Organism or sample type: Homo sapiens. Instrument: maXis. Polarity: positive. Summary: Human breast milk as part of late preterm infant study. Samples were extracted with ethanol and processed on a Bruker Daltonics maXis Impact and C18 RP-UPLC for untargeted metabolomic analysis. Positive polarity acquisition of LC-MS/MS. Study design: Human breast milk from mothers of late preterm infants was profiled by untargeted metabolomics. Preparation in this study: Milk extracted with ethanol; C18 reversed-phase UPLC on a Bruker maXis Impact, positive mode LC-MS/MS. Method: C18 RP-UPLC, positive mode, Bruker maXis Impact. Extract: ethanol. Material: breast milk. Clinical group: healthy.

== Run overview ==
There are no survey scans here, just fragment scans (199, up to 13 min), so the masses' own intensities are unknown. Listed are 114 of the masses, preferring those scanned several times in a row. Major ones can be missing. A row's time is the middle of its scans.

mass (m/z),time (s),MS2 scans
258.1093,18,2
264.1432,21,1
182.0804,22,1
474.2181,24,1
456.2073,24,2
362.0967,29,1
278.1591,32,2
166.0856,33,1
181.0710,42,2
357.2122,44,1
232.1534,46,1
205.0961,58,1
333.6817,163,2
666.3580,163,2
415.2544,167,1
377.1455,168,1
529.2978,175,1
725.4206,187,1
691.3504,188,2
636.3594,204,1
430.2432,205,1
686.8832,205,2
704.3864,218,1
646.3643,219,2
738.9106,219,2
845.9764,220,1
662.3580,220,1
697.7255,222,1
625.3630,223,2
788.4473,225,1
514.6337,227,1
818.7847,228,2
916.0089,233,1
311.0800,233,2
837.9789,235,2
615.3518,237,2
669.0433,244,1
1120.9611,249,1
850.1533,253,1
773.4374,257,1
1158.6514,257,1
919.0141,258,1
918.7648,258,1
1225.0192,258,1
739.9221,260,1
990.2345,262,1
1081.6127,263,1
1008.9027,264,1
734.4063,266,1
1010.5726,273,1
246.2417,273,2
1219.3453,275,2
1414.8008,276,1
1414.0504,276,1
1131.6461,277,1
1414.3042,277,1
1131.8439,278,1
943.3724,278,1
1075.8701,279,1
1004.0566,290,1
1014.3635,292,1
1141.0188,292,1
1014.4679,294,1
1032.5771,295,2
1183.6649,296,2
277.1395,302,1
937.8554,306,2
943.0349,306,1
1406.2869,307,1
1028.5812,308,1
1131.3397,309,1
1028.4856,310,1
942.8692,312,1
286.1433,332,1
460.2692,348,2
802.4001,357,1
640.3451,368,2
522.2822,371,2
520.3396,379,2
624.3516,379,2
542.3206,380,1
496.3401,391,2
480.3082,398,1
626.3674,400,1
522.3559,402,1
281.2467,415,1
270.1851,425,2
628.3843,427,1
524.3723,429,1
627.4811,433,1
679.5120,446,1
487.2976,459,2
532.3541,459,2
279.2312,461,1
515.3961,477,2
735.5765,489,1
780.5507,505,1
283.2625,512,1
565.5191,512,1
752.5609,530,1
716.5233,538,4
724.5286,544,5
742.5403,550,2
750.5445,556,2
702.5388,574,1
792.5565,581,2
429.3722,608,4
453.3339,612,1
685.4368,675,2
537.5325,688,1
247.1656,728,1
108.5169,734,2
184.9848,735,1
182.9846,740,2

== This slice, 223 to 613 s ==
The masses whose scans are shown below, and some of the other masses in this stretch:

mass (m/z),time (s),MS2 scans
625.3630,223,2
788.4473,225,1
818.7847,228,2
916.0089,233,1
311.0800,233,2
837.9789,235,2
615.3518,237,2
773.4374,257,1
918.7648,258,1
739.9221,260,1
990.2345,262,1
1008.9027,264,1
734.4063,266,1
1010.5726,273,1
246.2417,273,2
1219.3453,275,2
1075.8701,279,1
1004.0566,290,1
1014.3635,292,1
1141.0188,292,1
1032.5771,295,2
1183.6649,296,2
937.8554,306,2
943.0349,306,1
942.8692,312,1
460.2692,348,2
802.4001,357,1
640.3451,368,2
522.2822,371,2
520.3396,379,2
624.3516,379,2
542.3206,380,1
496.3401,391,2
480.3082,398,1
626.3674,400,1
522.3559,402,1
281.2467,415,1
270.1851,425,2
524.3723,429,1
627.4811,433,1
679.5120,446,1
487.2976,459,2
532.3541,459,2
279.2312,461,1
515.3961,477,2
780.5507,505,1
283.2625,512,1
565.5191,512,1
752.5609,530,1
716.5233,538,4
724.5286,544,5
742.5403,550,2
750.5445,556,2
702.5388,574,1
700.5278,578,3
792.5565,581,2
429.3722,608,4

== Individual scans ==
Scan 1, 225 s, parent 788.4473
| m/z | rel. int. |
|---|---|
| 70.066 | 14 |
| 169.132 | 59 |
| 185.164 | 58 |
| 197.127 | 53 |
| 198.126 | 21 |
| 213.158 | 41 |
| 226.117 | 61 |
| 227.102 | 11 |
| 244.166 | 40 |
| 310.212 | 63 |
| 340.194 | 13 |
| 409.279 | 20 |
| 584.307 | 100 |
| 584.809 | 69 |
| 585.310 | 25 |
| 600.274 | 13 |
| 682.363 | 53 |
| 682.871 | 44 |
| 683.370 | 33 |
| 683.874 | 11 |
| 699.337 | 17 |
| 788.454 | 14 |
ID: By mass alone: 70.066 C4H8N+. No formula scored well. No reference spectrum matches.

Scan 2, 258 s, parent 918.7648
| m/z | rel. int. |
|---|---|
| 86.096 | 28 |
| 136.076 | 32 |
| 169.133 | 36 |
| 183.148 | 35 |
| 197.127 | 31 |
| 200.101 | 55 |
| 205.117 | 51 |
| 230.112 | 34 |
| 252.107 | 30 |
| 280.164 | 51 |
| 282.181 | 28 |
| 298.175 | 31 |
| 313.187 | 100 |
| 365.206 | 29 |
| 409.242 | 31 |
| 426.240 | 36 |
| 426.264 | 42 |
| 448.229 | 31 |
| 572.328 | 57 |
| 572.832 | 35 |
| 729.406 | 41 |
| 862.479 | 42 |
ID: By mass alone: 86.096 C5H12N+. Possible markers: 86.096 (leucine or isoleucine immonium). No formula scored well. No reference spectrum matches.

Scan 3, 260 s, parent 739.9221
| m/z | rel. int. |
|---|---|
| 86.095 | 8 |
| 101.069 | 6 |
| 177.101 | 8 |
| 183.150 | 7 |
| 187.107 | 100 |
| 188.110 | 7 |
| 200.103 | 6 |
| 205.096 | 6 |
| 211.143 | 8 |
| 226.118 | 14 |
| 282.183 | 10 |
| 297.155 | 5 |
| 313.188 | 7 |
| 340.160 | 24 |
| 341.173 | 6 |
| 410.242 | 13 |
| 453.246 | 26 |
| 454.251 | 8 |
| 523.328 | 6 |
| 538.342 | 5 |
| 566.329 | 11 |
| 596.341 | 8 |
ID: By mass alone: 101.069 C4H9N2O+, 86.095 C5H12N+. No formula scored well. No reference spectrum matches.

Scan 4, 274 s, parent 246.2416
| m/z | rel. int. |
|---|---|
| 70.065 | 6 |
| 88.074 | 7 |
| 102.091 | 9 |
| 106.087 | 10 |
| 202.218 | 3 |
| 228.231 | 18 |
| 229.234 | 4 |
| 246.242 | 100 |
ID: Composition C14H32NO2+; not identified further. A better scan would help confirm this.
Assigned peaks:
  246.242 C14H32NO2+ precursor
  228.231 C14H30NO+ loss of H2O
  102.091 C5H12NO+ loss of C9H20O
  70.065 C4H8N+
Ranked candidates:
  2-[decyl(2-hydroxyethyl)amino]ethanol, CCCCCCCCCCN(CCO)CCO as [M+H]+ 39%
  Myristic acid, CCCCCCCCCCCCCC(=O)O as [M+NH4]+ 11%
  not listed 50%

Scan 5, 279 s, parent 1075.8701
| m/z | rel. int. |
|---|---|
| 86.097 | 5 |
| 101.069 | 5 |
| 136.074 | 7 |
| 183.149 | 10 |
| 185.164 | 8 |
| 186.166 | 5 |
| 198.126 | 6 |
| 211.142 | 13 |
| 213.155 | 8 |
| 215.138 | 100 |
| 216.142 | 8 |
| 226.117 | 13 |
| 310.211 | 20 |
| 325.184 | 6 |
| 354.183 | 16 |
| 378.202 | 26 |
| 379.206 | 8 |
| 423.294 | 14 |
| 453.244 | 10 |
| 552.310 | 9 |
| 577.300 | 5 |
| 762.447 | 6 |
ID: By mass alone: 101.069 C4H9N2O+, 86.097 C5H12N+. No formula scored well. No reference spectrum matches.

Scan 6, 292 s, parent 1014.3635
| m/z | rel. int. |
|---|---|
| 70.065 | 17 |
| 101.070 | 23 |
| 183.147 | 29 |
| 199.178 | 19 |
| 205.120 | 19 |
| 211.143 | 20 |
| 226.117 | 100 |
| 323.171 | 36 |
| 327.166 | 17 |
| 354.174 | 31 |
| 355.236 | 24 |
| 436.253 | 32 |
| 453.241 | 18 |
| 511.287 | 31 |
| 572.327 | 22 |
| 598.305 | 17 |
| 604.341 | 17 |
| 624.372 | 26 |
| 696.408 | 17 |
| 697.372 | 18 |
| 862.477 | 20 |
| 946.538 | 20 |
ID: By mass alone: 101.070 C4H9N2O+, 70.065 C4H8N+. Possible markers: 70.065 (proline immonium). No formula scored well. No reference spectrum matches.

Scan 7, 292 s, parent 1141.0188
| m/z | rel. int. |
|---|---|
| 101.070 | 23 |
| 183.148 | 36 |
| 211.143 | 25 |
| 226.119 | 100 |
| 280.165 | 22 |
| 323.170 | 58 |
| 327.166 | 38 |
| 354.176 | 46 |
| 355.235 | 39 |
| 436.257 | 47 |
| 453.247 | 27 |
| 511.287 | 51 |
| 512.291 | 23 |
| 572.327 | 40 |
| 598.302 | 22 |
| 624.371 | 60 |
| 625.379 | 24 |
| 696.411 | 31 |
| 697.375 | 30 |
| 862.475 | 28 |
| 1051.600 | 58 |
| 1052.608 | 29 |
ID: By mass alone: 101.070 C4H9N2O+. No formula scored well. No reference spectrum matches.

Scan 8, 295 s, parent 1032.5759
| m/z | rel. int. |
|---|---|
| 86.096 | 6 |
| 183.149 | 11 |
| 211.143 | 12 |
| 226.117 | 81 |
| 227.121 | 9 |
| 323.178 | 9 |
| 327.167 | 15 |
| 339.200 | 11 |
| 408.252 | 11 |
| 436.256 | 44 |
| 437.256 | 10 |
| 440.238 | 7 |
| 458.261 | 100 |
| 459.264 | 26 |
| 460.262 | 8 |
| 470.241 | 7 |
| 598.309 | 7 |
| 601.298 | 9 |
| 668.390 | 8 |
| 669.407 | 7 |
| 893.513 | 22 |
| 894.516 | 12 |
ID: By mass alone: 86.096 C5H12N+. No formula scored well. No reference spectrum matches.

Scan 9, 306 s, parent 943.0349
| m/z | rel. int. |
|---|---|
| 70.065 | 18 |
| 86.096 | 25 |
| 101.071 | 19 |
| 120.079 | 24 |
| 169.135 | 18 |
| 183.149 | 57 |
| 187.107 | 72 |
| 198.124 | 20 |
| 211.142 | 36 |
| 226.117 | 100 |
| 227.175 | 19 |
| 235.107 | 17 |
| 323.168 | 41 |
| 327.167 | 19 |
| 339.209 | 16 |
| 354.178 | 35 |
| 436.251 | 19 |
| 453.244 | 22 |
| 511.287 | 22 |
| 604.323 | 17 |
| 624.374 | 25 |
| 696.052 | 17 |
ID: By mass alone: 101.071 C4H9N2O+, 86.096 C5H12N+, 70.065 C4H8N+. Possible markers: 86.096 (leucine or isoleucine immonium), 70.065 (proline immonium). No formula scored well. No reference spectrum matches.

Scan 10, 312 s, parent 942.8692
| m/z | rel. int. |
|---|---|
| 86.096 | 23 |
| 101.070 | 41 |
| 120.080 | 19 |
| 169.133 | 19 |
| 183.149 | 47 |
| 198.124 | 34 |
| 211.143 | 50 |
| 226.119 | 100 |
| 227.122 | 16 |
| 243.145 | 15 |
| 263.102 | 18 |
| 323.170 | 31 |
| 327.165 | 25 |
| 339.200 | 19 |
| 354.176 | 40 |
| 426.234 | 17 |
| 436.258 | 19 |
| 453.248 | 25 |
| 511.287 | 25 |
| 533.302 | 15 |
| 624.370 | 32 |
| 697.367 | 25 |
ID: By mass alone: 101.070 C4H9N2O+, 86.096 C5H12N+. Possible markers: 86.096 (leucine or isoleucine immonium). No formula scored well. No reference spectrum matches.

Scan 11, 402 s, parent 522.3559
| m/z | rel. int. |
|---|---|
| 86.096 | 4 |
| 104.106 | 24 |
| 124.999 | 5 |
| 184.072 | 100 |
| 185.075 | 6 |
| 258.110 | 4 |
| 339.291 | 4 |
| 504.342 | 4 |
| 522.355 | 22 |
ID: lysophosphatidylcholine; LPC 18:1; C26H52NO7P; [M+H]+. Double-bond position and branching are not determined.
Assigned peaks:
  522.355 C26H53NO7P+ precursor
  184.072 C5H15NO4P+
  124.999 C2H6O4P+
  104.106 C5H14NO+

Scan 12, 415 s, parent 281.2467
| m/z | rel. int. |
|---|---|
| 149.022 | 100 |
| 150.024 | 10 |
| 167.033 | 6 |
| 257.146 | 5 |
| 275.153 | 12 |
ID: Tentative composition C18H33O2+. The call may need more than this one scan. Some main peaks are unassigned, so the spectrum may be mixed.

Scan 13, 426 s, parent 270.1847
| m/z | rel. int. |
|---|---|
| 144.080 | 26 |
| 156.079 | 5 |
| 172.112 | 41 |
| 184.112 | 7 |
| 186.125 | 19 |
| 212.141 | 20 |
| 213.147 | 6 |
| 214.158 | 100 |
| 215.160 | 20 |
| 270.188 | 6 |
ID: Ion C18H24NO+, likely [M+H]+ of C18H23NO; structure open.
Assigned peaks:
  214.158 C15H20N+ loss of C3H4O
  212.141 C15H18N+ loss of C3H6O
  186.125 C13H16N+ loss of C5H8O
  184.112 C13H14N+ loss of C5H10O
  172.112 C12H14N+ loss of C6H10O
  156.079 C11H10N+ loss of C7H14O
  144.080 C10H10N+ loss of C8H14O

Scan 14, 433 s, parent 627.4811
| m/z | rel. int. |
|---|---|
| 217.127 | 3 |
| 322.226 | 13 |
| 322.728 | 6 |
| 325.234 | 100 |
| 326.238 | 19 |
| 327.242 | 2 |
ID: Composition C34H68NaO8+; not identified further. Likely class: Glycerolipids.

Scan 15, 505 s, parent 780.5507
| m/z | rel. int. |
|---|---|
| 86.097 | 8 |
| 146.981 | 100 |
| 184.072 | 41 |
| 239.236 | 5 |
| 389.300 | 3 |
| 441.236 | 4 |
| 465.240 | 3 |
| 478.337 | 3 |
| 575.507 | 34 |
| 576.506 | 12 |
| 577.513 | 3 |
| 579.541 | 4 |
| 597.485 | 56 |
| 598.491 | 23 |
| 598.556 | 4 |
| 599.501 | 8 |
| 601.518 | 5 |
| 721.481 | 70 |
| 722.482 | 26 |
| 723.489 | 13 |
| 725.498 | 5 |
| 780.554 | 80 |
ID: Ion C42H80NNaO8P+, likely [M+Na]+ of C42H80NO8P; structure open.
Assigned peaks:
  780.554 C42H80NNaO8P+ precursor
  723.489 C39H73NaO8P+ loss of C3H7N
  239.236 C16H31O+
  146.981 C2H5NaO4P+
  86.097 C5H12N+

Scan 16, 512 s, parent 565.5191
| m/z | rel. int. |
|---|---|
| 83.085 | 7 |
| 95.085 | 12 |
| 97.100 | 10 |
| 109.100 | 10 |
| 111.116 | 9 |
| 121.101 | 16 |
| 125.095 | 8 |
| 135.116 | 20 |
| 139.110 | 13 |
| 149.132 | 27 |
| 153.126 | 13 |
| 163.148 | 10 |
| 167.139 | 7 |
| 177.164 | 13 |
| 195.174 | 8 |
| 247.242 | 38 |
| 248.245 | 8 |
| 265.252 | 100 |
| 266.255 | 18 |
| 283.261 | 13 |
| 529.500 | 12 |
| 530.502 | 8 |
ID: Composition C36H69O4+; not identified further.
Assigned peaks:
  529.500 C36H65O2+ loss of 2 H2O
  283.261 C18H35O2+
  265.252 C18H33O+
  247.242 C18H31+
  195.174 C13H23O+
  177.164 C13H21+
  163.148 C12H19+
  153.126 C10H17O+
  149.132 C11H17+
  139.110 C9H15O+
  135.116 C10H15+
  125.095 C8H13O+
  121.101 C9H13+
  111.116 C8H15+
  109.100 C8H13+
  97.100 C7H13+
  95.085 C7H11+
  83.085 C6H11+

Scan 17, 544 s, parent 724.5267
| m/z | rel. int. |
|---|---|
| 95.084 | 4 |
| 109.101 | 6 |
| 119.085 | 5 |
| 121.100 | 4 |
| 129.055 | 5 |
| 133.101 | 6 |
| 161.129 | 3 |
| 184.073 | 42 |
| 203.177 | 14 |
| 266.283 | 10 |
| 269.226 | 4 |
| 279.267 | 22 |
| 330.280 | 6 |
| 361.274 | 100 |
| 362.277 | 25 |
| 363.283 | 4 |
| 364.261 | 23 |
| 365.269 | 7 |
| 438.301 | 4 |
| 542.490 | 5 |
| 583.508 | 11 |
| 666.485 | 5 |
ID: Composition C41H75NO7P+; not identified further. Likely class: Glycerophospholipids.
Assigned peaks:
  666.485 C38H69NO6P+ loss of C3H6O
  583.508 C39H67O3+ loss of C2H8NO4P
  542.490 C36H64NO2+ loss of C5H11O5P
  361.274 C23H37O3+
  330.280 C22H36NO+
  279.267 C19H35O+
  266.283 C18H36N+
  203.177 C15H23+
  184.073 C5H15NO4P+
  133.101 C10H13+
  129.055 C6H9O3+
  121.100 C9H13+
  119.085 C9H11+
  109.101 C8H13+

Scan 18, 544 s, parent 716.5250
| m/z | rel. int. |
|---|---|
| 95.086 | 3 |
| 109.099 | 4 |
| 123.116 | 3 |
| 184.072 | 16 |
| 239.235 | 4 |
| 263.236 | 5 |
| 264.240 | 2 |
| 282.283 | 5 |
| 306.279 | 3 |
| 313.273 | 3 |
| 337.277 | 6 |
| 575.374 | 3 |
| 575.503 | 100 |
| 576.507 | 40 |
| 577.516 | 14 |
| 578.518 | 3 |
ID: Composition C39H75NO8P+; not identified further.
Assigned peaks:
  577.516 C37H69O4+ loss of C2H6NO4P
  575.503 C37H67O4+ loss of C2H8NO4P
  263.236 C18H31O+
  184.072 C5H15NO4P+
  109.099 C8H13+

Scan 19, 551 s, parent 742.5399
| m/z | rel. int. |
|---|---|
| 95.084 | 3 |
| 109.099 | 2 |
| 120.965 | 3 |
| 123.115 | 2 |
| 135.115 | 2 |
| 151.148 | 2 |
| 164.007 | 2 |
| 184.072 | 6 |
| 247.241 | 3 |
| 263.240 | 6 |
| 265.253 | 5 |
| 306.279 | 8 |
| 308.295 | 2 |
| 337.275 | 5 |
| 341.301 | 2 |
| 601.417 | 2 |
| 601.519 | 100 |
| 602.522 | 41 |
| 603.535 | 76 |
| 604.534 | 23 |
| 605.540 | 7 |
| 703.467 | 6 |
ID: Composition C41H77NO8P+; not identified further.
Assigned peaks:
  603.535 C39H71O4+ loss of C2H6NO4P
  601.519 C39H69O4+ loss of C2H8NO4P
  306.279 C20H36NO+
  265.253 C18H33O+
  184.072 C5H15NO4P+

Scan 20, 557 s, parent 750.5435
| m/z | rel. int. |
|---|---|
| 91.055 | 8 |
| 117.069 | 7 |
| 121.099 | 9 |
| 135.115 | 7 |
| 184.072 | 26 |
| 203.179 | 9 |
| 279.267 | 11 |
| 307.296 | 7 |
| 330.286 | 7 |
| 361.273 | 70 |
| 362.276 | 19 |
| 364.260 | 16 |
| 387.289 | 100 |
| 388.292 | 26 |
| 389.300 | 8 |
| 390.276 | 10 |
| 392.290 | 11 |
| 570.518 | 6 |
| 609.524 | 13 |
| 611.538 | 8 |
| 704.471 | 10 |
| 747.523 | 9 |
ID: Composition C43H77NO7P+; not identified further.
Assigned peaks:
  611.538 C41H71O3+ loss of C2H6NO4P
  609.524 C41H69O3+ loss of C2H8NO4P
  389.300 C25H41O3+
  387.289 C25H39O3+
  361.273 C23H37O3+
  307.296 C21H39O+
  279.267 C19H35O+
  203.179 C15H23+
  184.072 C5H15NO4P+
  135.115 C10H15+
  121.099 C9H13+
  117.069 C9H9+
  91.055 C7H7+

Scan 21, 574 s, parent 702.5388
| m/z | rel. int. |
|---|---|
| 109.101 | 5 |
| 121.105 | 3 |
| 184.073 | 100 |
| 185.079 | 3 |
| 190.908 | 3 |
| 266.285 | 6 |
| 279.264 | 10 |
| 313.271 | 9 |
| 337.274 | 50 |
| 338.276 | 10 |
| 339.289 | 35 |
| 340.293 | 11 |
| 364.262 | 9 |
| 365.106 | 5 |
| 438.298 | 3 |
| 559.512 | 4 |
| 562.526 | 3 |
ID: Composition C39H77NO7P+; not identified further.
Assigned peaks:
  339.289 C21H39O3+
  337.274 C21H37O3+
  313.271 C19H37O3+
  266.285 C18H36N+
  184.073 C5H15NO4P+
  109.101 C8H13+

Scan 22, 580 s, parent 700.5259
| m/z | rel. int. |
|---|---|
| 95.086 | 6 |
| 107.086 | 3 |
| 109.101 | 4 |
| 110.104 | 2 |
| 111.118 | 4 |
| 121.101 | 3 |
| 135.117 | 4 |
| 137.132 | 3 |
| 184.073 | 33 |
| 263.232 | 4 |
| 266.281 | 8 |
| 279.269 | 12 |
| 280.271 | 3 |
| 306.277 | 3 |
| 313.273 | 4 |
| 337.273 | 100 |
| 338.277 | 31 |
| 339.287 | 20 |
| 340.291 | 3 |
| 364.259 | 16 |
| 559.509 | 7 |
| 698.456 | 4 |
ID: Composition C39H75NO7P+; not identified further.
Assigned peaks:
  559.509 C37H67O3+ loss of C2H8NO4P
  339.287 C21H39O3+
  337.273 C21H37O3+
  279.269 C19H35O+
  266.281 C18H36N+
  184.073 C5H15NO4P+
  109.101 C8H13+
  95.086 C7H11+

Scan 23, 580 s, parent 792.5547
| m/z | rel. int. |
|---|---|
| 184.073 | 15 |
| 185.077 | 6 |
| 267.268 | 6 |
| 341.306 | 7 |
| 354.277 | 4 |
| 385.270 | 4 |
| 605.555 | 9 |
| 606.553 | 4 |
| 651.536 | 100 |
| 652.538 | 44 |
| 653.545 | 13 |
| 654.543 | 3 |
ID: Composition C45H79NO8P+; not identified further.
Assigned peaks:
  653.545 C43H73O4+ loss of C2H6NO4P
  651.536 C43H71O4+ loss of C2H8NO4P
  267.268 C18H35O+
  184.073 C5H15NO4P+

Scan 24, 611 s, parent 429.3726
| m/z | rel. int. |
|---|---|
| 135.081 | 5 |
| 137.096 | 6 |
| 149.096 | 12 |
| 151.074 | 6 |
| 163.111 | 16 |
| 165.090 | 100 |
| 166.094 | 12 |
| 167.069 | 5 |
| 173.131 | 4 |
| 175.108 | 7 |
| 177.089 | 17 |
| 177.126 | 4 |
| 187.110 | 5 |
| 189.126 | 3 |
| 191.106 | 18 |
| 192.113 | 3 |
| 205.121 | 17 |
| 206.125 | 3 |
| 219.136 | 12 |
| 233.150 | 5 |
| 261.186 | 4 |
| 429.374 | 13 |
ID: Composition C29H49O2+; not identified further. Likely class: Prenol lipids.
Assigned peaks:
  429.374 C29H49O2+ precursor
  233.150 C15H21O2+ loss of C14H28
  219.136 C14H19O2+
  205.121 C13H17O2+
  191.106 C12H15O2+
  187.110 C13H15O+
  177.089 C11H13O2+
  165.090 C10H13O2+
  163.111 C11H15O+
  151.074 C9H11O2+
  149.096 C10H13O+
  137.096 C9H13O+
  135.081 C9H11O+

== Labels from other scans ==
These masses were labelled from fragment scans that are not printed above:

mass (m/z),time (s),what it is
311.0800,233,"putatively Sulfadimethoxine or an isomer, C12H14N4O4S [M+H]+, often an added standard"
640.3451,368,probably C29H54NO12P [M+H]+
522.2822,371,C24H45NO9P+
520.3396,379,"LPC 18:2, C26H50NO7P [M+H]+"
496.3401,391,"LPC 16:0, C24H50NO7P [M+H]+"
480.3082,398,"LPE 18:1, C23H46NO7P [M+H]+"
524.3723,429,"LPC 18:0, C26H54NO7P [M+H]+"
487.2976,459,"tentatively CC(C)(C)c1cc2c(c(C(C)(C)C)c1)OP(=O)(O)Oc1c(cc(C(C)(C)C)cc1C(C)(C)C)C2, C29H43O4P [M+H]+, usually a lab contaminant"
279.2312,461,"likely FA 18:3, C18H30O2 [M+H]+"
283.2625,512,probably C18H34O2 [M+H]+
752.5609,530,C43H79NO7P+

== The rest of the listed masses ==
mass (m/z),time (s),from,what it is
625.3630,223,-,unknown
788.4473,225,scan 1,unknown
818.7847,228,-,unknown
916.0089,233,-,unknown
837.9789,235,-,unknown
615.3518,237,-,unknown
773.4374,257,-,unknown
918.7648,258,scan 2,unknown
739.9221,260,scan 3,unknown
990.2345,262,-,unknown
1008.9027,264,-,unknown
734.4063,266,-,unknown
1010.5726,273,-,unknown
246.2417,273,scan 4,probably C14H32NO2+
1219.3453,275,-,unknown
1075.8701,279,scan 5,unknown
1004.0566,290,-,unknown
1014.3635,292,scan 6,unknown
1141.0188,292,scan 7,unknown
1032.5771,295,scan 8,unknown
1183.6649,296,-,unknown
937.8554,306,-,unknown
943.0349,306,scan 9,unknown
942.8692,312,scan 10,unknown
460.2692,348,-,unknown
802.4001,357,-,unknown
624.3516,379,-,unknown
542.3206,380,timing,probably [M+Na]+ of the molecule that gives 520.3396 (LPC 18:2)
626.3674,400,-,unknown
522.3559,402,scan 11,"LPC 18:1, C26H52NO7P [M+H]+"
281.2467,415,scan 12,tentatively C18H33O2+ (the spectrum may be mixed)
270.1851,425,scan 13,probably C18H23NO [M+H]+
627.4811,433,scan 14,C34H68NaO8+
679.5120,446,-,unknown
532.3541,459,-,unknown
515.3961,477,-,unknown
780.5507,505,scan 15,probably C42H80NO8P [M+Na]+
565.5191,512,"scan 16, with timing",probably [2M+H]+ of the molecule that gives 283.2625 (C18H34O2)
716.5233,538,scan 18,C39H75NO8P+
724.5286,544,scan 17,C41H75NO7P+
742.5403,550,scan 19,C41H77NO8P+
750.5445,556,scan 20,C43H77NO7P+
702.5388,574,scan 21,C39H77NO7P+
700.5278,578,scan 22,C39H75NO7P+
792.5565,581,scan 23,C45H79NO8P+
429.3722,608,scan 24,C29H49O2+

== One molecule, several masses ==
- At 379 s, 2 masses probably come from one molecule, LPC 18:2 (C26H50NO7P): 520.3396 [M+H]+ and 542.3206 [M+Na]+.
- At 512 s, 2 masses probably come from one molecule, C18H34O2: 283.2625 [M+H]+ and 565.5191 [2M+H]+.